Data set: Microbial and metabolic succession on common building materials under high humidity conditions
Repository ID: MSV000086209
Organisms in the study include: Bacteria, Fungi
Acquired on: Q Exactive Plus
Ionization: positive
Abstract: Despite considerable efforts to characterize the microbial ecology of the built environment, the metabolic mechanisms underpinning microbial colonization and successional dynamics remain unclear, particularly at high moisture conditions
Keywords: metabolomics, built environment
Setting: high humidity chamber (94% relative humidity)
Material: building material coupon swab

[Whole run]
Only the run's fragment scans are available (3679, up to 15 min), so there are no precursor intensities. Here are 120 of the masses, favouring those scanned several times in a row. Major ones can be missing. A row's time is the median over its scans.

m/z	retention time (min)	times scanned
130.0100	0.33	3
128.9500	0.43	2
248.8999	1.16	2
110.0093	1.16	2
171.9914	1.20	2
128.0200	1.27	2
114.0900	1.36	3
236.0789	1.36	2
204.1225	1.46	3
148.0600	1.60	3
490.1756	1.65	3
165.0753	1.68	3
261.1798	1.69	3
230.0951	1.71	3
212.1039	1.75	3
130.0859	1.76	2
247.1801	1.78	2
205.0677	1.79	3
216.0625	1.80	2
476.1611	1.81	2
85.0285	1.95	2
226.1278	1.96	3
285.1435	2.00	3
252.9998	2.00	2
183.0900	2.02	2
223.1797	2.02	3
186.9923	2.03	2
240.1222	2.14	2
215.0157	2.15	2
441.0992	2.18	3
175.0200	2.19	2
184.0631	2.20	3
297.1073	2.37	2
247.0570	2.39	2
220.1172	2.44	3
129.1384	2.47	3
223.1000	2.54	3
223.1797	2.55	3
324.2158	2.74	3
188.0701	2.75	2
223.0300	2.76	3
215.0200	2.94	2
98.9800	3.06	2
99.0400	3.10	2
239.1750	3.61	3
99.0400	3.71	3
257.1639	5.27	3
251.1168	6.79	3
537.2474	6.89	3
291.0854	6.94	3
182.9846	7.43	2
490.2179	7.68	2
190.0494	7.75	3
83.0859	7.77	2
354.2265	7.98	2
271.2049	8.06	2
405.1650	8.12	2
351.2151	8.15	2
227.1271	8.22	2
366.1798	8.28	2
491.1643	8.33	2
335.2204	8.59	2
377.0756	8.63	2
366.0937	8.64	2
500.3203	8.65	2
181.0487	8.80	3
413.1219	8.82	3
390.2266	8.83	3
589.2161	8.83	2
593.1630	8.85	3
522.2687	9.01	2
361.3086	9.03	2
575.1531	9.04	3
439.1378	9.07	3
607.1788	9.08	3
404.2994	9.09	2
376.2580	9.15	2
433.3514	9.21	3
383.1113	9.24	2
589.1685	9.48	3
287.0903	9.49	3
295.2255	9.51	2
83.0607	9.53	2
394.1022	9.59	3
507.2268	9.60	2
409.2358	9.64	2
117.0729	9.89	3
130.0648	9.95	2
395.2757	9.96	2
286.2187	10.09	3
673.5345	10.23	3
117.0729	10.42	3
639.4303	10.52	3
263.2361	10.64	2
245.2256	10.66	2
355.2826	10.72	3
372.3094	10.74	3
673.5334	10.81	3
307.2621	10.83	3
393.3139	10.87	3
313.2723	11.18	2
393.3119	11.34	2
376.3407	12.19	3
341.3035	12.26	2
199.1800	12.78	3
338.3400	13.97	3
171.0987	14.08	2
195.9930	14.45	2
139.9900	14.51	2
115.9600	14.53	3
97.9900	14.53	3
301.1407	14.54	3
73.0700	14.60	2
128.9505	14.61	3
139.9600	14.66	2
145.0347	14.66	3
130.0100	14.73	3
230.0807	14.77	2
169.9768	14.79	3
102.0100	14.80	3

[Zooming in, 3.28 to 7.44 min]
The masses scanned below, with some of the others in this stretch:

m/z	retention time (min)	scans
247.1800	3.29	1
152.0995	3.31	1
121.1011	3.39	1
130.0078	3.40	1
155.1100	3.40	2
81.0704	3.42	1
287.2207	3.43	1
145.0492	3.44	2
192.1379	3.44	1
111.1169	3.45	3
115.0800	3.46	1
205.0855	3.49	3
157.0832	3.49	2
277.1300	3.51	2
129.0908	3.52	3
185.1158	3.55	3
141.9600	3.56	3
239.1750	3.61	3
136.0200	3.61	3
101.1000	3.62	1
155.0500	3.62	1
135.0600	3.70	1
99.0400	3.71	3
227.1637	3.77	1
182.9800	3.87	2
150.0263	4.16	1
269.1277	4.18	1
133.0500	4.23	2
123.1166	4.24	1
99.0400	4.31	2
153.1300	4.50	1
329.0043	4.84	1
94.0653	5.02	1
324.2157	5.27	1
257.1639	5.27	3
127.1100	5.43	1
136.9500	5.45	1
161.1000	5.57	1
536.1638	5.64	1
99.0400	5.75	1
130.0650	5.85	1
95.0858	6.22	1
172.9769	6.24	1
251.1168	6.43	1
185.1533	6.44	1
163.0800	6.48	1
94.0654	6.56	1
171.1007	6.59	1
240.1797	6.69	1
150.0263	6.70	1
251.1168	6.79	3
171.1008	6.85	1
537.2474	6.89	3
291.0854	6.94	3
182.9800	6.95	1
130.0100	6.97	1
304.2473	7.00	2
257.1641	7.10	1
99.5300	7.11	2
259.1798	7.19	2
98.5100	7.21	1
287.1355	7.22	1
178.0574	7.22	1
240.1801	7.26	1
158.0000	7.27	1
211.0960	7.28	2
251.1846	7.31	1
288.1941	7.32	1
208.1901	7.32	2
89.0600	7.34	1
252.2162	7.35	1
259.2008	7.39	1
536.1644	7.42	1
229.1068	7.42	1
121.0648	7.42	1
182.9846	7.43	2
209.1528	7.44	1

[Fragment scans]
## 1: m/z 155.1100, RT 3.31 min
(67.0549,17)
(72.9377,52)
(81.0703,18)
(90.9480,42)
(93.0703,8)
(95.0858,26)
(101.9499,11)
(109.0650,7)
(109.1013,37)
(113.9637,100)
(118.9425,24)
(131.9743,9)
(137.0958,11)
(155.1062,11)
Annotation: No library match. No confident formula.

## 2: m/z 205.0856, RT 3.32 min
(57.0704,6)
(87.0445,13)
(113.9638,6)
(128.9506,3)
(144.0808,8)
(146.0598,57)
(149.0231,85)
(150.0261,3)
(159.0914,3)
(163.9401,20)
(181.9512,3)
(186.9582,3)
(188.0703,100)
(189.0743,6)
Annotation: Ion formula C12H13O3+; adduct and structure open. This scan alone may not settle the call. Some main peaks are unassigned, so the spectrum may be mixed.

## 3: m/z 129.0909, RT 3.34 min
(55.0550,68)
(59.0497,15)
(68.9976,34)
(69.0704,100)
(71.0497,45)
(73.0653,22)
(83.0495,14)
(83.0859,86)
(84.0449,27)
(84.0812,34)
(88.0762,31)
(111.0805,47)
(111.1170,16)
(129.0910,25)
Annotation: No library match. No confident formula. Precursor loses H2O to 111.0805, CH2O2 to 83.0859, C2H6O to 83.0495, C2H4O2 to 69.0704. Fragments with one fitting formula: 111.0805 C7H11O+, 83.0859 C6H11+, 71.0497 C4H7O+, 69.0704 C5H9+, 55.0550 C4H7+.

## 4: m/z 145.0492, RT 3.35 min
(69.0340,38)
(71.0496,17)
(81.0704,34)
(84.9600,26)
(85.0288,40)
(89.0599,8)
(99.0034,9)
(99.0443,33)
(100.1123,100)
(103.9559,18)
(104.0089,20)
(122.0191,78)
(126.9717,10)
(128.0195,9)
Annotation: Assigned ions: 85.0288 C4H5O2+, 69.0340 C4H5O+. Ion formula C6H9O4+; adduct and structure open. Some main peaks are unassigned, so the spectrum may be mixed.

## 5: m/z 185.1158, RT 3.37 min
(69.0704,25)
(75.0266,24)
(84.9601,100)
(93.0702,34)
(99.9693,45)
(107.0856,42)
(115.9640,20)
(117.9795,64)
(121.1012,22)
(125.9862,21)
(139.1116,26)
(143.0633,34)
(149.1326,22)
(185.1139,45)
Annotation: Ion formula C10H17O3+; adduct and structure open. This scan alone may not settle the call. Some main peaks are unassigned, so the spectrum may be mixed.

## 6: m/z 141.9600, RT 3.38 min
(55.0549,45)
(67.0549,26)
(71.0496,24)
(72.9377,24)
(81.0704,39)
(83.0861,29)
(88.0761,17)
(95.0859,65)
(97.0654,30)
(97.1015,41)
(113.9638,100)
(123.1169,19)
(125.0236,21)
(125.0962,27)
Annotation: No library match. No confident formula.

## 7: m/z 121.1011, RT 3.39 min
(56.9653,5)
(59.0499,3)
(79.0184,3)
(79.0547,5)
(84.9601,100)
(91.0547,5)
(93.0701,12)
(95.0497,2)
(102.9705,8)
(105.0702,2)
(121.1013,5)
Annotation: Ion formula C9H13+; adduct and structure open. Another ion of the same compound would help confirm this. Some main peaks are unassigned, so the spectrum may be mixed.

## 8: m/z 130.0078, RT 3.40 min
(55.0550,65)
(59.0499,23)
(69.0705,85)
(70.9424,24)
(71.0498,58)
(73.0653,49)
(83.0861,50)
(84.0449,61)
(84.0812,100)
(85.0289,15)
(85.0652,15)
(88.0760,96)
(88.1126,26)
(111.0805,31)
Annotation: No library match. No confident formula. Fragments with one fitting formula: 85.0289 C4H5O2+.

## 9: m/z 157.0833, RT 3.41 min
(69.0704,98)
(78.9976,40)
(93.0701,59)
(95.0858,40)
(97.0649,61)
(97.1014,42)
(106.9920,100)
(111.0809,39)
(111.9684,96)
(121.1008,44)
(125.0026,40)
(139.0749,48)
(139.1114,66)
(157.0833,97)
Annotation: Tentative composition C6H14NaO3+. Another ion of the same compound would help confirm this. Some main peaks are unassigned, so the spectrum may be mixed.

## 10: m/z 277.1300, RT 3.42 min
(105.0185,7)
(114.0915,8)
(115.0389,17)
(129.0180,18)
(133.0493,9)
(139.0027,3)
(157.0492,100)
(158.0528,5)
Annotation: Ion formula C13H22KN2O2+; adduct and structure open. Another ion of the same compound would help confirm this. Confidence 0.90.

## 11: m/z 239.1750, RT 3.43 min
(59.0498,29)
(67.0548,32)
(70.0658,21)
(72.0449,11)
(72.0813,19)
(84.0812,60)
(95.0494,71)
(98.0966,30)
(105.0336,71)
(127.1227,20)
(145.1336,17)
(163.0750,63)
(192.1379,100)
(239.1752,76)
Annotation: Fragments: 192.1379 C12H18NO+, 105.0336 C7H5O+, 95.0494 C6H7O+. Ion formula C13H23N2O2+; adduct and structure open. Confidence 0.99.

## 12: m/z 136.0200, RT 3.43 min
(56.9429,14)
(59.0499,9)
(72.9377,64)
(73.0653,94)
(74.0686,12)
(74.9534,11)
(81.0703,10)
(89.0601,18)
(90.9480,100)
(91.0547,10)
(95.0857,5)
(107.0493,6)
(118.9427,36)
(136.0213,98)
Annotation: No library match. No confident formula. Fragments with one fitting formula: 59.0499 C3H7O+.

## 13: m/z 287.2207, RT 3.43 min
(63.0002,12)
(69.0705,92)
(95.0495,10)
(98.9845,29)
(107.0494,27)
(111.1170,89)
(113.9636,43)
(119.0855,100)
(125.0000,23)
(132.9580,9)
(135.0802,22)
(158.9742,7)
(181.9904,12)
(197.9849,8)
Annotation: Likely 2,2,4-Trimethyl-1,3-pentadienol diisobutyrate, CC(C)C(=O)OCC(C)(C)C(OC(=O)C(C)C)C(C)C (C16H30O4, [M+H]+). Confidence 0.88. Class: Carboxylic acids and derivatives. This scan alone may not settle the call.
Ranked candidates for C16H30O4 [M+H]+: 2,2,4-Trimethyl-1,3-pentadienol diisobutyrate, CC(C)C(=O)OCC(C)(C)C(OC(=O)C(C)C)C(C)C 88% | something else 12%

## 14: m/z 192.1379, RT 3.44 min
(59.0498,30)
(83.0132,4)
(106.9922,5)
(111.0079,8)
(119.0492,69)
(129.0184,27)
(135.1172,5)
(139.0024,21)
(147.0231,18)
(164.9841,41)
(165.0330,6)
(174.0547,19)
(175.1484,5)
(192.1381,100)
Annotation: Peaks explained: 135.1172 C10H15+, 119.0492 C8H7O+, 59.0498 C3H7O+. Tentative composition C12H18NO+.

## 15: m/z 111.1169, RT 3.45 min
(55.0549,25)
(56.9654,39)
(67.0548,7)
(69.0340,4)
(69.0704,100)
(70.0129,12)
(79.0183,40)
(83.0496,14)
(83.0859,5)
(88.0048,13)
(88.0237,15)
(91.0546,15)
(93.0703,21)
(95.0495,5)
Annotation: Ion formula C8H15+; adduct and structure open. This scan alone may not settle the call.

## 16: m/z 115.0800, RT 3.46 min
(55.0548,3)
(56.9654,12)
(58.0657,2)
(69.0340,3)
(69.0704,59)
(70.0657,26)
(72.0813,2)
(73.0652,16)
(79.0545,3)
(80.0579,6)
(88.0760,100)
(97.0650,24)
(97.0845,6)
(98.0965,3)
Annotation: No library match. No confident formula.

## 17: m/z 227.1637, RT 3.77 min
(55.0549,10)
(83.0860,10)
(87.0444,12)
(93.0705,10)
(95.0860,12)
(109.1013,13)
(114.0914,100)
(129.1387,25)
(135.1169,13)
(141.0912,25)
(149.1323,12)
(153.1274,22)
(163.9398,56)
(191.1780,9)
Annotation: Fragments: 153.1274 C10H17O+, 141.0912 C8H13O2+, 135.1169 C10H15+, 109.1013 C8H13+. Ion C13H23O3+, likely [M+H]+ of C13H22O3; structure open. Some main peaks are unassigned, so the spectrum may be mixed.

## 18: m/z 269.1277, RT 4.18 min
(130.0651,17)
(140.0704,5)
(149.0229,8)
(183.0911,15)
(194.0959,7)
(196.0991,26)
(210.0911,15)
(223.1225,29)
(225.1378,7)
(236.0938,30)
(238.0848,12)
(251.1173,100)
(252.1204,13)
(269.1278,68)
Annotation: Ion C16H17N2O2+, likely [M+H]+ of C16H16N2O2; structure open. Confidence 0.87.
Ranked candidates for C16H16N2O2 [M+H]+: Rugulovasine B, CNC1Cc2c[nH]c3cccc(c23)C12C=C(C)C(=O)O2 48% | CC1=CC2(O)c3cccc4[nH]cc(c34)CC2N(C)C1=O 17% | something else 35%

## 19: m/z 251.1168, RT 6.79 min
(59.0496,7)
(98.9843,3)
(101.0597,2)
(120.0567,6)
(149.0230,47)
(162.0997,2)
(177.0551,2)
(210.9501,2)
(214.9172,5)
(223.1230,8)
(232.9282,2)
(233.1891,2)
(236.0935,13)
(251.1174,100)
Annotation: Ion formula C16H15N2O+; adduct and structure open. Another ion of the same compound would help confirm this.

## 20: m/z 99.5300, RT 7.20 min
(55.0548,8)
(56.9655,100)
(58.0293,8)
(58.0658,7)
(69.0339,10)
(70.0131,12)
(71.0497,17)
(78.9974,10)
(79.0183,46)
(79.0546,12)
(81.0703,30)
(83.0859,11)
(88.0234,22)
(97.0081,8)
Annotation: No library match. No confident formula.

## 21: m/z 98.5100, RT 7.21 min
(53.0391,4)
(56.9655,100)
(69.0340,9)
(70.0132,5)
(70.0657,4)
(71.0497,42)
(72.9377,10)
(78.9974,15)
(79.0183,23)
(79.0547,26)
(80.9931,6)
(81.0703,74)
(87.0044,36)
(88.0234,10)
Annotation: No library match. No confident formula.

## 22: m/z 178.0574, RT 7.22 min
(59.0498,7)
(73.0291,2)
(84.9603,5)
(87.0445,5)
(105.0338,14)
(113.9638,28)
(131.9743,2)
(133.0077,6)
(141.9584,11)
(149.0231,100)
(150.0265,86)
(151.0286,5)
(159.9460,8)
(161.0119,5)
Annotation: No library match. No confident formula. Precursor loses C2H4 to 150.0265.

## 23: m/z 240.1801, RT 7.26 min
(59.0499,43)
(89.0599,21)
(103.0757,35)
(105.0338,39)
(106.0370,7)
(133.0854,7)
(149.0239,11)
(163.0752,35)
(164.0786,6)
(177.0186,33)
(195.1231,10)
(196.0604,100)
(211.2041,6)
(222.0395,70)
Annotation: Fragments: 195.1231 C8H19O5+, 103.0757 C5H11O2+, 89.0599 C4H9O2+, 59.0499 C3H7O+. Ion formula C10H26NO5+; adduct and structure open. Some main peaks are unassigned, so the spectrum may be mixed.

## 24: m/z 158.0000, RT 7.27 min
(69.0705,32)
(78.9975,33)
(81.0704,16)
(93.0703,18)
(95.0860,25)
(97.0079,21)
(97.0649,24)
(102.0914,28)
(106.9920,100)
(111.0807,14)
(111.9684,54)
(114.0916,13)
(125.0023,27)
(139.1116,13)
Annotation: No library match. No confident formula.

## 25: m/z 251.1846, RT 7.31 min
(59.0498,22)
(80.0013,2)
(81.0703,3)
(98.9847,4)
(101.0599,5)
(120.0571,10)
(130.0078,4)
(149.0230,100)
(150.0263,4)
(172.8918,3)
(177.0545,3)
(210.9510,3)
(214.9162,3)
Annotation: Tentative composition C12H27O5+. This scan alone may not settle the call. Some main peaks are unassigned, so the spectrum may be mixed.

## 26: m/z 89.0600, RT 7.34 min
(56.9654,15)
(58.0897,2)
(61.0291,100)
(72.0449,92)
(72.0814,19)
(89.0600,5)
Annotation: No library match. No confident formula. Precursor loses C2H4 to 61.0291. Fragments with one fitting formula: 61.0291 C2H5O2+.

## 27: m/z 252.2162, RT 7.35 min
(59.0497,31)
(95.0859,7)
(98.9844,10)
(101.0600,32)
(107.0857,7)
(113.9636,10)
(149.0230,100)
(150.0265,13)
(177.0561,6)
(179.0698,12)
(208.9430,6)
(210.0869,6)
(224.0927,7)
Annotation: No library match. No confident formula.

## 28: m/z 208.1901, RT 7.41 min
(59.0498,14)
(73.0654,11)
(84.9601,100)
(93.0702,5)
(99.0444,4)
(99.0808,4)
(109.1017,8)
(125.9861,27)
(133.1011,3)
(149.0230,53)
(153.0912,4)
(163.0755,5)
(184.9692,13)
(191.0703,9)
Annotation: Assigned product ions: 109.1017 C8H13+, 73.0654 C4H9O+, 59.0498 C3H7O+. Tentative composition C10H26NO3+. Some main peaks are unassigned, so the spectrum may be mixed.

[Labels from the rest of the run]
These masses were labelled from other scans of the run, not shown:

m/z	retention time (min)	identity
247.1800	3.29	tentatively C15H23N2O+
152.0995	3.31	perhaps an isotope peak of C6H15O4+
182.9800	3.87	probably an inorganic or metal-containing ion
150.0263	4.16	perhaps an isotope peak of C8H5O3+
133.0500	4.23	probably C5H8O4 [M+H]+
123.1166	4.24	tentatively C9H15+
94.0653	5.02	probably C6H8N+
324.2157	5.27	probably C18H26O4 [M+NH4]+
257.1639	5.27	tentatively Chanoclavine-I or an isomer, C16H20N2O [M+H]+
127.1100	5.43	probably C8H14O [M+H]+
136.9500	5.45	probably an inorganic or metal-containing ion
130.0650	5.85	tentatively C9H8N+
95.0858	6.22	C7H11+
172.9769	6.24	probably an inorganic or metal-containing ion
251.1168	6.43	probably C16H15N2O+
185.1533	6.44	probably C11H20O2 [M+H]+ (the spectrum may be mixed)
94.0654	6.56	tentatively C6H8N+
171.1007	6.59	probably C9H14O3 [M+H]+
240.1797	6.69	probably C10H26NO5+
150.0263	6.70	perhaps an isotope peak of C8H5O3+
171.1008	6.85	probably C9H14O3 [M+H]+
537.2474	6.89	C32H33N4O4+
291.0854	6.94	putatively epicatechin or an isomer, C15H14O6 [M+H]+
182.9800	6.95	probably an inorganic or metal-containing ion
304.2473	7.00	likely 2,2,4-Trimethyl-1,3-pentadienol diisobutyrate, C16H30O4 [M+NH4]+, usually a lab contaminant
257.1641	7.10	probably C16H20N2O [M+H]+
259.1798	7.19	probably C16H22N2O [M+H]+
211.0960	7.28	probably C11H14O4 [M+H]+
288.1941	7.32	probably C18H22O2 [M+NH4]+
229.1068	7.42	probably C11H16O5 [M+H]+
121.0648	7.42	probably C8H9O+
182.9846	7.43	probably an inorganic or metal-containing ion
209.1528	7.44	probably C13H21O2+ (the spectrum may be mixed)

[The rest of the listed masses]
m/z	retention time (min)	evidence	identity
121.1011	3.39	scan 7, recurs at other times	probably C9H13+ (the spectrum may be mixed) (perhaps background, or a peak's tail)
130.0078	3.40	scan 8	no label
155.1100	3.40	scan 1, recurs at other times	no label (perhaps background, or a peak's tail)
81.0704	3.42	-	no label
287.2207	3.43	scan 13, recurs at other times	likely 2,2,4-Trimethyl-1,3-pentadienol diisobutyrate, C16H30O4 [M+H]+, usually a lab contaminant (perhaps background, or a peak's tail)
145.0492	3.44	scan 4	probably C6H9O4+ (the spectrum may be mixed)
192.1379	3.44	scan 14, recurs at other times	tentatively C12H18NO+ (perhaps background, or a peak's tail)
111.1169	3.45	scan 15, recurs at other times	probably C8H15+ (perhaps background, or a peak's tail)
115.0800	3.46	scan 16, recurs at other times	no label (perhaps background, or a peak's tail)
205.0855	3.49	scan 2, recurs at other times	probably C12H13O3+ (the spectrum may be mixed) (perhaps background, or a peak's tail)
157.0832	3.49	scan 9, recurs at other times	tentatively C6H14NaO3+ (the spectrum may be mixed) (perhaps background, or a peak's tail)
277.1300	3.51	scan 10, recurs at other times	probably C13H22KN2O2+ (perhaps background, or a peak's tail)
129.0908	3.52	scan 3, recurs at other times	no label (perhaps background, or a peak's tail)
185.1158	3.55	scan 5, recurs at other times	probably C10H17O3+ (the spectrum may be mixed) (perhaps background, or a peak's tail)
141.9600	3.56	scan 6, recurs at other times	no label (perhaps background, or a peak's tail)
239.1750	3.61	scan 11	C13H23N2O2+
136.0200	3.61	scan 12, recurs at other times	no label (perhaps background, or a peak's tail)
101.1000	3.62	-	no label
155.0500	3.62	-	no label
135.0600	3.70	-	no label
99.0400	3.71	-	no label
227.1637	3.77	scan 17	probably C13H22O3 [M+H]+ (the spectrum may be mixed)
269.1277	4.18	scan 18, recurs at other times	probably C16H16N2O2 [M+H]+ (perhaps background, or a peak's tail)
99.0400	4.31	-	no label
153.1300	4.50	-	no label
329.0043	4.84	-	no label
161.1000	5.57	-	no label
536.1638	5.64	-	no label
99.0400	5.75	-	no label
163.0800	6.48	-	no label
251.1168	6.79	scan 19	probably C16H15N2O+
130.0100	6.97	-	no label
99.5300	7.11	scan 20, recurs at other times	no label (perhaps background, or a peak's tail)
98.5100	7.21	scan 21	no label
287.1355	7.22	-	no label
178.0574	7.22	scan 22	no label
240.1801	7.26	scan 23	probably C10H26NO5+ (the spectrum may be mixed)
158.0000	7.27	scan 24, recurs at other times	no label (perhaps background, or a peak's tail)
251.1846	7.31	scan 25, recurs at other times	tentatively C12H27O5+ (the spectrum may be mixed) (perhaps background, or a peak's tail)
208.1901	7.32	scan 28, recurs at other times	tentatively C10H26NO3+ (the spectrum may be mixed) (perhaps background, or a peak's tail)
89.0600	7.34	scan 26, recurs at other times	no label (perhaps background, or a peak's tail)
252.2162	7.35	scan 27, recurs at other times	no label (perhaps background, or a peak's tail)
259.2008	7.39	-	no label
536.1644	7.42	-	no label